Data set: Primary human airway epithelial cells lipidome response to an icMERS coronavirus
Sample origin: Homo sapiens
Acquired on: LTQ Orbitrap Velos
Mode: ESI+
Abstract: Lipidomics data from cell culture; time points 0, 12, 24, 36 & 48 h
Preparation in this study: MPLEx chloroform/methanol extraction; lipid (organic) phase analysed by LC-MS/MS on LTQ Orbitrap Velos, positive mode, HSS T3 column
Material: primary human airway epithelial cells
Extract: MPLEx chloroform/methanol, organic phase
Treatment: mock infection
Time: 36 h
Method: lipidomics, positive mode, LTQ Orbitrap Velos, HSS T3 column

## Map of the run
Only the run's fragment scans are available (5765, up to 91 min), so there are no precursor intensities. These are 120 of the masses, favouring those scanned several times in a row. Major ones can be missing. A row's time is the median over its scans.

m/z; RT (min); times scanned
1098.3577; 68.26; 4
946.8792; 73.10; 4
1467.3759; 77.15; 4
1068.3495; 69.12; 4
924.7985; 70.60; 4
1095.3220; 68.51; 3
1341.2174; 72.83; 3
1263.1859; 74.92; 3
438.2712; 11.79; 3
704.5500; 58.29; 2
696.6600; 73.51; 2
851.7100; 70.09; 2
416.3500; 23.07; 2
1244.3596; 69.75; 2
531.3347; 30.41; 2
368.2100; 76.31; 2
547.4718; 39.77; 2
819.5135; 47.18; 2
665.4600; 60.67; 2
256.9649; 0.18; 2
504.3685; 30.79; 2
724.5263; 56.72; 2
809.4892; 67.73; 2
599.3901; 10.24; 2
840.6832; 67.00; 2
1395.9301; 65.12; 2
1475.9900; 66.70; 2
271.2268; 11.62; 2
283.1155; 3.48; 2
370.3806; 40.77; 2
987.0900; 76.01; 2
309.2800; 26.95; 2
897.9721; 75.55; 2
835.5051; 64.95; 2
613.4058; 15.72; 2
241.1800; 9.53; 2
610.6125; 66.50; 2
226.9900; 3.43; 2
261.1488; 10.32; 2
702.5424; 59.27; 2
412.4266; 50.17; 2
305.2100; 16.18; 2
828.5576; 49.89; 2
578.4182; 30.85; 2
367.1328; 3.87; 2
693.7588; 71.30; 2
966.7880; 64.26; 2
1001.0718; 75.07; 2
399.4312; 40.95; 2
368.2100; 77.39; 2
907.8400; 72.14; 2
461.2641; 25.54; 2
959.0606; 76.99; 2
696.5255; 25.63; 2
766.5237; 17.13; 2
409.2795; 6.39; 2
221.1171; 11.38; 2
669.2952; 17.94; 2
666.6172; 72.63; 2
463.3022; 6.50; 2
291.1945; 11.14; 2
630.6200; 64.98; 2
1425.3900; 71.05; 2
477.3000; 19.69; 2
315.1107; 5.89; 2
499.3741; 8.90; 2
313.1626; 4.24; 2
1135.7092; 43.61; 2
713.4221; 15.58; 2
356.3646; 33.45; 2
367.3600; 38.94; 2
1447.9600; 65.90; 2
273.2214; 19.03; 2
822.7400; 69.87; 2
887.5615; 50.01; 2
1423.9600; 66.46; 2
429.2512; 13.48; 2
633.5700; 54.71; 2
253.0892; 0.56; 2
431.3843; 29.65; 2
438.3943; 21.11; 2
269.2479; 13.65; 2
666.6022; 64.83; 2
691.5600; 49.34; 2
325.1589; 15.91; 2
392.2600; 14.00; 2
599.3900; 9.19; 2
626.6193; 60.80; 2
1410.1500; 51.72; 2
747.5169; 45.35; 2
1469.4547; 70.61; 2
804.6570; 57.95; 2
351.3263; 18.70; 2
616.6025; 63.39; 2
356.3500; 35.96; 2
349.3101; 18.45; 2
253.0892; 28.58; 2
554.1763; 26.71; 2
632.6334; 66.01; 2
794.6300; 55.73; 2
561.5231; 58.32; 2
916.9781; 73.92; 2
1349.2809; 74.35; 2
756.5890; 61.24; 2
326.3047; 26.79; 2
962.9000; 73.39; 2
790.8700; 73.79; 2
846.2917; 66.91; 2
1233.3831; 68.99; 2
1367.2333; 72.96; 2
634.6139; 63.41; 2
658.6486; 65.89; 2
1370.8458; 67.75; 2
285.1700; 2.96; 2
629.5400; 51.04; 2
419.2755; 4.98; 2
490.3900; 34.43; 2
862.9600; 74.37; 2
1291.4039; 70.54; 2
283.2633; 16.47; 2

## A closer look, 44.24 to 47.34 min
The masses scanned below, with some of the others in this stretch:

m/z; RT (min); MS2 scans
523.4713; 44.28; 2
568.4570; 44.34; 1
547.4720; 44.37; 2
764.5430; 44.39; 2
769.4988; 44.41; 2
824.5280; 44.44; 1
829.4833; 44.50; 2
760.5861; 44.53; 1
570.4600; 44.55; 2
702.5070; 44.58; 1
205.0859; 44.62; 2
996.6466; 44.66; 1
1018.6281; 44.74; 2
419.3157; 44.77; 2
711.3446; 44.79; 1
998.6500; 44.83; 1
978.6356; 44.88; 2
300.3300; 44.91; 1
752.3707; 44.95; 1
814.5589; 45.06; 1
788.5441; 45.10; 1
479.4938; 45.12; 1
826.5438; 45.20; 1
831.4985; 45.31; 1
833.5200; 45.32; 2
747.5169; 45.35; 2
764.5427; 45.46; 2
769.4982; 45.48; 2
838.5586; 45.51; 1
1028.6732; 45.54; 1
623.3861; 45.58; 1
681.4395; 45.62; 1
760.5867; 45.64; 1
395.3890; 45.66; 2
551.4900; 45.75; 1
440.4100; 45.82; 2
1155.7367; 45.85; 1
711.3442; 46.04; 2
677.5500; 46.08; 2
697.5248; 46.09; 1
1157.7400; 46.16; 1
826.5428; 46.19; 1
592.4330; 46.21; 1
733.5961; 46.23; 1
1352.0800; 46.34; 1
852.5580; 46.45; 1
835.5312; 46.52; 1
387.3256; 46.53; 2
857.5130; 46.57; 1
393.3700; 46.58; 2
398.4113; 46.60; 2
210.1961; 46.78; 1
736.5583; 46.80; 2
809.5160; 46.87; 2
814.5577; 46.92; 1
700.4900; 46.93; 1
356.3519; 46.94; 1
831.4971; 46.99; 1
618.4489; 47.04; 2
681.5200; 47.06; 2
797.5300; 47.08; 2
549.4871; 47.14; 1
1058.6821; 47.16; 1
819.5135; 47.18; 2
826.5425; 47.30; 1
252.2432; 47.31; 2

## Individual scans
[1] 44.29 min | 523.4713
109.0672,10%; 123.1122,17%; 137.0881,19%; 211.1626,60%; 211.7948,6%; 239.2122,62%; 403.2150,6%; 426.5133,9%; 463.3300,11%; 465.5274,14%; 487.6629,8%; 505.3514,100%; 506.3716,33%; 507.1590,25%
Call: Ion formula C33H63O4+; adduct and structure open. This scan alone may not settle the call.

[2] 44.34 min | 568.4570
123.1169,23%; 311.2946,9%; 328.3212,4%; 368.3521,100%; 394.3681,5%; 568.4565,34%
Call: Likely formula C33H61NO6 ([M+H]+, ion C33H62NO6+). Estimated probability 0.83.
Structure candidates for C33H61NO6 [M+H]+, most likely first: CCCCCCCCCCCCCCCCCC(=O)OCCN1C(C)(C)CC(OC(=O)CCC(=O)O)CC1(C)C (in silico) (0.21); other (0.79)
Assigned peaks: 123.1169: C9H15+; 311.2946: C20H39O2+; 368.3521: C23H46NO2+; 394.3681: C25H48NO2+; 568.4565: precursor

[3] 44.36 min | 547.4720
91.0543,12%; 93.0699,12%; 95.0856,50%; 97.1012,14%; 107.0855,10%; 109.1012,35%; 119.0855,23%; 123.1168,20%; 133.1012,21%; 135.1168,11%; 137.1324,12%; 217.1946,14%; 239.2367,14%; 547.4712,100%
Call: Best ion formula, uncertain: C35H63O4+.
Assigned peaks: 91.0543: C7H7+; 93.0699: C7H9+; 95.0856: C7H11+; 97.1012: C7H13+; 107.0855: C8H11+; 109.1012: C8H13+; 119.0855: C9H11+; 123.1168: C9H15+; 133.1012: C10H13+; 135.1168: C10H15+; 137.1324: C10H17+; 217.1946: C16H25+; 239.2367: C16H31O+; 547.4712: precursor

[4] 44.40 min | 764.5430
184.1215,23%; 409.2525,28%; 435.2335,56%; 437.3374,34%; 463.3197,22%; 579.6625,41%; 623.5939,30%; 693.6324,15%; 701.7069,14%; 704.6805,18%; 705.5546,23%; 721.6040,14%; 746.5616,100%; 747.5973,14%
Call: Best ion formula, uncertain: C40H79NO10P+. This scan alone may not settle the call. Some main peaks are unassigned, so the spectrum may be mixed.

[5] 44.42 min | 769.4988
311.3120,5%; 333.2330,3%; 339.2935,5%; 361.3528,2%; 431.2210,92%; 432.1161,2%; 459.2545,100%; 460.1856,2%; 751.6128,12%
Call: Best ion formula, uncertain: C40H75NaO10P+. This ion alone may not settle the call.

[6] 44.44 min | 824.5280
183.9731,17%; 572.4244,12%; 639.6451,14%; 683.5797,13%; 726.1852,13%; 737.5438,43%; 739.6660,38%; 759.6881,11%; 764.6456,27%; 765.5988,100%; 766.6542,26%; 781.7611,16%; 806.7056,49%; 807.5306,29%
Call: Ion formula C41H79NO13P+; adduct and structure open. This ion alone may not settle the call. Some main peaks are unassigned, so the spectrum may be mixed.

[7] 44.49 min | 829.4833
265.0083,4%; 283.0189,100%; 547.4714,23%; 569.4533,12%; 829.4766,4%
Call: Lipid PI 32:2 (C41H75O13P, [M+Na]+); chains and positions are not fixed. Estimated probability 0.96.
Assigned peaks: 265.0083: C6H11NaO8P+; 283.0189: C6H13NaO9P+; 829.4766: precursor

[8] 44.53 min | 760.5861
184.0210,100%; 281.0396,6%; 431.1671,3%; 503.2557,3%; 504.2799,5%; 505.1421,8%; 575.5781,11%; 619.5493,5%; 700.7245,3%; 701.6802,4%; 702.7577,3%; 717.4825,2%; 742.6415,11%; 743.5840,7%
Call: Best ion formula, uncertain: C42H83NO8P+.

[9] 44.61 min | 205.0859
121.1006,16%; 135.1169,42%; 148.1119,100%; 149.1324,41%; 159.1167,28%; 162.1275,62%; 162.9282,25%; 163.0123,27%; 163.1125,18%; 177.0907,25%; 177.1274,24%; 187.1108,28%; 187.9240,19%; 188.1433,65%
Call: Best ion formula, uncertain: C12H13O3+. The call may need more than this one scan.

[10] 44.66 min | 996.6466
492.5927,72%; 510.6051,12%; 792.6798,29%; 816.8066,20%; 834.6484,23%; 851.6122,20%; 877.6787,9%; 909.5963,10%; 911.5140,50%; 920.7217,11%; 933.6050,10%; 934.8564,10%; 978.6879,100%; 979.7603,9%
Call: Best ion formula, uncertain: C50H94NO18+. This ion alone may not settle the call. Some main peaks are unassigned, so the spectrum may be mixed.

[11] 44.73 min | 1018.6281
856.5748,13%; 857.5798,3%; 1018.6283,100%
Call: Likely formula C50H93NO18 ([M+Na]+, ion C50H93NNaO18+). Estimated probability 0.91. Likely class: Sphingolipids.
Structure candidates for C50H93NO18 [M+Na]+, most likely first: CCCCCCCCCCCCCC=CC(O)C(COC1OC(CO)C(OC2OC(CO)C(OC3OC(CO)C(O)C(O)C3O)C(O)C2O)C(O)C1O)NC(=O)CCCCCCCCCCCCC (0.25); iGb3Cer d18:1/14:0, CCCCCCCCCCCCCC=CC(O)C(COC1OC(CO)C(OC2OC(CO)C(O)C(OC3OC(CO)C(O)C(O)C3O)C2O)C(O)C1O)NC(=O)CCCCCCCCCCCCC (0.09); CCCCCCCCCCCCC=CC(O)C(COC1OC(CO)C(OC2OC(CO)C(OC3OC(CO)C(O)C(O)C3O)C(O)C2O)C(O)C1O)NC(=O)CCCCCCCCCCCCCC (0.04); CCCCCCCCCCCC=CC(O)C(COC1OC(CO)C(OC2OC(CO)C(OC3OC(CO)C(O)C(O)C3O)C(O)C2O)C(O)C1O)NC(=O)CCCCCCCCCCCCCCC (0.04); CCCCCCCCCCCCCCCC=CC(O)C(COC1OC(CO)C(OC2OC(CO)C(OC3OC(CO)C(O)C(O)C3O)C(O)C2O)C(O)C1O)NC(=O)CCCCCCCCCCC (0.03); other (0.55)
Assigned peaks: 856.5748: C44H83NNaO13+; 1018.6283: precursor

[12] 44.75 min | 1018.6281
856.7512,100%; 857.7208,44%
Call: Best ion formula, uncertain: C50H93NNaO18+. This scan alone may not settle the call.

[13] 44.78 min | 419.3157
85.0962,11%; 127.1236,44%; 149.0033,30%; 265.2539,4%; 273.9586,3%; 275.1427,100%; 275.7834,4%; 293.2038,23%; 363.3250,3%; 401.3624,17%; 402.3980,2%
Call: Ion formula C26H43O4+; adduct and structure open. This scan alone may not settle the call. Some main peaks are unassigned, so the spectrum may be mixed.

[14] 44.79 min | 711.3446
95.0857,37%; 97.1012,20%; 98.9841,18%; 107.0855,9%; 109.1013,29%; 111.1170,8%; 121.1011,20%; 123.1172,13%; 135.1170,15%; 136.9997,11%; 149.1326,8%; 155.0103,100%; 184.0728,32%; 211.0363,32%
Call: Small ions: 149.1326 C11H17+, 135.1170 C10H15+, 123.1172 C9H15+, 121.1011 C9H13+, 111.1170 C8H15+, 109.1013 C8H13+, 107.0855 C8H11+, 97.1012 C7H13+, 95.0857 C7H11+. No formula scored well. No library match.

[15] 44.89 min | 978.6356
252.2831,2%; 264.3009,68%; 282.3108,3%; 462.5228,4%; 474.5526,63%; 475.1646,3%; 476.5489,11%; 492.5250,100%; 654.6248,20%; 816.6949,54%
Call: Ion formula C50H92NO17+; adduct and structure open. This scan alone may not settle the call. Some main peaks are unassigned, so the spectrum may be mixed.

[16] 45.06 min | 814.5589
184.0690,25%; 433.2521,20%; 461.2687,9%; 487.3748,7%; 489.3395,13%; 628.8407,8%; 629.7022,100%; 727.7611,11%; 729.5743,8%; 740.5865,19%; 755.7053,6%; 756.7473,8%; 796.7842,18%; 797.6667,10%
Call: Best ion formula, uncertain: C44H81NO10P+. Some main peaks are unassigned, so the spectrum may be mixed.

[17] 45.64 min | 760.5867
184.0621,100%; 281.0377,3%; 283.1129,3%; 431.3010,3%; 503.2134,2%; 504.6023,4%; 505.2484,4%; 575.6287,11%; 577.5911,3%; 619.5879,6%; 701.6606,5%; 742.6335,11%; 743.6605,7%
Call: Best ion formula, uncertain: C42H83NO8P+. This scan alone may not settle the call.

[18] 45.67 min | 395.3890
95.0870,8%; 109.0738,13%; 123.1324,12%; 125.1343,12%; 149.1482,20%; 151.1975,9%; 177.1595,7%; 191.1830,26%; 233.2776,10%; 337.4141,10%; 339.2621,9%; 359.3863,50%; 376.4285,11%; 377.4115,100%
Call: Ion formula C26H51O2+; adduct and structure open. This scan alone may not settle the call. Some main peaks are unassigned, so the spectrum may be mixed.

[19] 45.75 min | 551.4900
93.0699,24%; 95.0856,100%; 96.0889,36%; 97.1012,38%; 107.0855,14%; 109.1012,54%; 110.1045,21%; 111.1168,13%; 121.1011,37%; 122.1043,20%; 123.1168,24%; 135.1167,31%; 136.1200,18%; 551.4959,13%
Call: Small ions: 135.1167 C10H15+, 123.1168 C9H15+, 121.1011 C9H13+, 111.1168 C8H15+, 109.1012 C8H13+, 107.0855 C8H11+, 97.1012 C7H13+, 95.0856 C7H11+, 93.0699 C7H9+. No formula scored well. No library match.

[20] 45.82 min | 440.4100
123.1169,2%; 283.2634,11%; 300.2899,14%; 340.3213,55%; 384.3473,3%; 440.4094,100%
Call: Likely formula C27H53NO3 ([M+H]+, ion C27H54NO3+). Estimated probability 0.94.
Structure candidates for C27H53NO3 [M+H]+, most likely first: CCCCCCCCCCCCCCCC(=O)OCCN1C(C)(C)CC(O)CC1(C)C (in silico) (0.20); other (0.80)
Assigned peaks: 283.2634: C18H35O2+; 300.2899: C18H38NO2+; 340.3213: C21H42NO2+; 384.3473: C23H46NO3+; 440.4094: precursor

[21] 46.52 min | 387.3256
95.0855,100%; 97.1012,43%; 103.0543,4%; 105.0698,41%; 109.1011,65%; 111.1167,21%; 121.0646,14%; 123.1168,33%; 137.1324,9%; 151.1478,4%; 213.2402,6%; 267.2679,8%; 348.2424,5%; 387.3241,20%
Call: Ion formula C26H43O2+; adduct and structure open. Estimated probability 0.99.
Assigned peaks: 95.0855: C7H11+; 97.1012: C7H13+; 103.0543: C8H7+; 105.0698: C8H9+; 109.1011: C8H13+; 111.1167: C8H15+; 121.0646: C8H9O+; 123.1168: C9H15+; 137.1324: C10H17+; 151.1478: C11H19+; 267.2679: C18H35O+; 387.3241: precursor

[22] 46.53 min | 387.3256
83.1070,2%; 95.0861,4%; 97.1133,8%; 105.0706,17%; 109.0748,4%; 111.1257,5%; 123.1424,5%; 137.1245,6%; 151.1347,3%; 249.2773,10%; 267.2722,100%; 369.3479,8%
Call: Ion formula C26H43O2+; adduct and structure open. This scan alone may not settle the call. Some main peaks are unassigned, so the spectrum may be mixed.

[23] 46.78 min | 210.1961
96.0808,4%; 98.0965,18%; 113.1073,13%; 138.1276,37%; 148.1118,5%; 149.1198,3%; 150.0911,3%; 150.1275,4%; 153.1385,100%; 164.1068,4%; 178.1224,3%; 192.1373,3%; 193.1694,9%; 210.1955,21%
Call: Likely formula C12H23N3 ([M+H]+, ion C12H24N3+). Estimated probability 0.85.
Assigned peaks: 98.0965: C6H12N+; 113.1073: C6H13N2+; 138.1276: C9H16N+; 150.1275: C10H16N+; 153.1385: C9H17N2+; 193.1694: C12H21N2+; 210.1955: precursor

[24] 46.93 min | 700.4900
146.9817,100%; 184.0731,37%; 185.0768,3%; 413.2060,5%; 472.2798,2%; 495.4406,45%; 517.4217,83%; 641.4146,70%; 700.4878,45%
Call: Level 3: C36H72NO8P | [M+Na]+ | PC 14:0_14:0 or isomer. The spectrum gives chain length, not branching or attachment site.
Assigned peaks: 146.9817: C2H5NaO4P+; 413.2060: C19H35NaO6P+; 472.2798: C22H44NNaO6P+; 641.4146: C33H63NaO8P+; 700.4878: precursor

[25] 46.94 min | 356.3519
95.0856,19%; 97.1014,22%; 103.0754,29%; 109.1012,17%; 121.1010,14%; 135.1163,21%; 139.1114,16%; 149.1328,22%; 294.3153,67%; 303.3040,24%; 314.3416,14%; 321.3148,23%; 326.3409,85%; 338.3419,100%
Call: Likely formula C22H45NO2 ([M+H]+, ion C22H46NO2+). Estimated probability 0.86.
Structure candidates for C22H45NO2 [M+H]+, most likely first: n-oleyldiethanolamine, CCCCCCCCC=CCCCCCCCCN(CCO)CCO (0.11); other (0.89)
Assigned peaks: 95.0856: C7H11+; 97.1014: C7H13+; 103.0754: C5H11O2+; 109.1012: C8H13+; 121.1010: C9H13+; 135.1163: C10H15+; 139.1114: C9H15O+; 149.1328: C11H17+; 294.3153: C20H40N+; 303.3040: C22H39+; 314.3416: C20H44NO+; 321.3148: C22H41O+; 326.3409: C21H44NO+; 338.3419: C22H44NO+

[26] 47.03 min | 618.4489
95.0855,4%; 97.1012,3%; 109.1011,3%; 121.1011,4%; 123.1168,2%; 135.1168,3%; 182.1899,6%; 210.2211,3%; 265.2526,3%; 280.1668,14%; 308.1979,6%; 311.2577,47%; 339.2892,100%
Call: Lipid PE O-28:2 (C33H64NO7P, [M+H]+); chains and positions are not fixed. Estimated probability 0.96.
Assigned peaks: 182.1899: C12H24N+; 280.1668: C12H27NO4P+; 308.1979: C14H31NO4P+; 311.2577: C19H35O3+; 339.2892: C21H39O3+

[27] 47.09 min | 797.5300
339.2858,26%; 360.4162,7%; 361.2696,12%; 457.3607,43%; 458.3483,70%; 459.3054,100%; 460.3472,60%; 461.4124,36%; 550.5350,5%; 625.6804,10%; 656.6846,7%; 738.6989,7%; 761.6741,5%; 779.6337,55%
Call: Best ion formula, uncertain: C44H78O10P+.

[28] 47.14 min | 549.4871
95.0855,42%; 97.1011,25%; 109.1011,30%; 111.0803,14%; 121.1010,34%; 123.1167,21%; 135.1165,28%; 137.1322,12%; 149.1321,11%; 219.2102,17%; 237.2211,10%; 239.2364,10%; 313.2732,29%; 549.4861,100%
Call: Likely formula C35H66O5 ([M+H-H2O]+, ion C35H65O4+). Estimated probability 0.91. Likely class: Glycerolipids.
Assigned peaks: 95.0855: C7H11+; 97.1011: C7H13+; 109.1011: C8H13+; 111.0803: C7H11O+; 121.1010: C9H13+; 123.1167: C9H15+; 135.1165: C10H15+; 137.1322: C10H17+; 149.1321: C11H17+; 219.2102: C16H27+; 237.2211: C16H29O+; 239.2364: C16H31O+; 313.2732: C19H37O3+; 549.4861: precursor

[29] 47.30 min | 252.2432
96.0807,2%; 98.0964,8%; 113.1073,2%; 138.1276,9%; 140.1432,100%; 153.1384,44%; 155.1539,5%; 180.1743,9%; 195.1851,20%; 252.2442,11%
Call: Likely formula C15H29N3 ([M+H]+, ion C15H30N3+). Estimated probability 0.98.
Assigned peaks: 98.0964: C6H12N+; 138.1276: C9H16N+; 140.1432: C9H18N+; 153.1384: C9H17N2+; 155.1539: C9H19N2+; 180.1743: C12H22N+; 195.1851: C12H23N2+; 252.2442: precursor

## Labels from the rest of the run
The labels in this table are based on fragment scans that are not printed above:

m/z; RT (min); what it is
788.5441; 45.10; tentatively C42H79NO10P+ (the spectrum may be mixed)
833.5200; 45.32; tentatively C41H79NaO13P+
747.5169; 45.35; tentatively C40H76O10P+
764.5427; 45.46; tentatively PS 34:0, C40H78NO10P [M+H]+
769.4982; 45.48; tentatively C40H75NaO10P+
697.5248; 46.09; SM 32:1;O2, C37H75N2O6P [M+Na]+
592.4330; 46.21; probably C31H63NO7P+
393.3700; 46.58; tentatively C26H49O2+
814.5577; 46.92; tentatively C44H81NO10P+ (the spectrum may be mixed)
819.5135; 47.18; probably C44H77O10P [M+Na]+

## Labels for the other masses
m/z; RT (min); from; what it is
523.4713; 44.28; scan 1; probably C33H63O4+
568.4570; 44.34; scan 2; probably C33H61NO6 [M+H]+
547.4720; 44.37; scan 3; tentatively C35H63O4+
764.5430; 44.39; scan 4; tentatively C40H79NO10P+ (the spectrum may be mixed)
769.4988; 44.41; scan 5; tentatively C40H75NaO10P+
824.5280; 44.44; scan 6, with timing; probably [M+NH4]+ of the molecule that gives 829.4833 (PI 32:2)
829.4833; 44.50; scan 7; PI 32:2, C41H75O13P [M+Na]+
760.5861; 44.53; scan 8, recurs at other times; tentatively C42H83NO8P+ (perhaps background, or a peak's tail)
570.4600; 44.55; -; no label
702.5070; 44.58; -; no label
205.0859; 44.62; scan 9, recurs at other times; tentatively C12H13O3+ (perhaps background, or a peak's tail)
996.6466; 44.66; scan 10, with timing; probably [M+H]+ of the molecule that gives 1018.6281 (C50H93NO18)
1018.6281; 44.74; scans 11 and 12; probably C50H93NO18 [M+Na]+
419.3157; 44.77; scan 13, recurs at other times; probably C26H43O4+ (the spectrum may be mixed) (perhaps background, or a peak's tail)
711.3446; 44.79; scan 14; no label
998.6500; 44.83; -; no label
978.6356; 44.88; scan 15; probably C50H92NO17+ (the spectrum may be mixed)
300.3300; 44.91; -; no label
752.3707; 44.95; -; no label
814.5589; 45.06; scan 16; tentatively C44H81NO10P+ (the spectrum may be mixed)
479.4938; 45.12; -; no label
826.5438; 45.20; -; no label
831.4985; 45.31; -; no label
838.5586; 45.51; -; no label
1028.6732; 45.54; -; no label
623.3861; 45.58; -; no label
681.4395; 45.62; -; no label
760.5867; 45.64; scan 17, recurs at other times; tentatively C42H83NO8P+ (perhaps background, or a peak's tail)
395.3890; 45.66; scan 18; probably C26H51O2+ (the spectrum may be mixed)
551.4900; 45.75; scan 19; no label
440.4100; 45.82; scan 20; probably C27H53NO3 [M+H]+
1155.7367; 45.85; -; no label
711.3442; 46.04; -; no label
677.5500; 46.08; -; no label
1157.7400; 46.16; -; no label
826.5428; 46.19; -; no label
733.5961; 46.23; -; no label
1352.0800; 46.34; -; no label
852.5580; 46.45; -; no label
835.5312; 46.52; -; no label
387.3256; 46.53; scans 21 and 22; C26H43O2+
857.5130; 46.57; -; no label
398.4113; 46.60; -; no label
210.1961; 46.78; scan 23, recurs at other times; probably C12H23N3 [M+H]+ (perhaps background, or a peak's tail)
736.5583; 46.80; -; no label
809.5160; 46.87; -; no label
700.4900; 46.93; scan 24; tentatively PC 14:0_14:0 or an isomer, C36H72NO8P [M+Na]+
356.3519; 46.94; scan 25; probably C22H45NO2 [M+H]+
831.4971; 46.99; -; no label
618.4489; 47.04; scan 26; PE O-28:2, C33H64NO7P [M+H]+
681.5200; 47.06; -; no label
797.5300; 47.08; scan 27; tentatively C44H78O10P+
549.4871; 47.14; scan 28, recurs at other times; probably C35H66O5 [M+H-H2O]+ (perhaps background, or a peak's tail)
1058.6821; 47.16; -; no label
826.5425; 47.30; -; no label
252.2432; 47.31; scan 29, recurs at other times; probably C15H29N3 [M+H]+ (perhaps background, or a peak's tail)

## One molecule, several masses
- At 44.50 min, 2 masses probably come from one molecule, PI 32:2 (C41H75O13P): 829.4833 [M+Na]+ and 824.5280 [M+NH4]+.
- At 44.74 min, 2 masses probably come from one molecule, C50H93NO18: 1018.6281 [M+Na]+ and 996.6466 [M+H]+.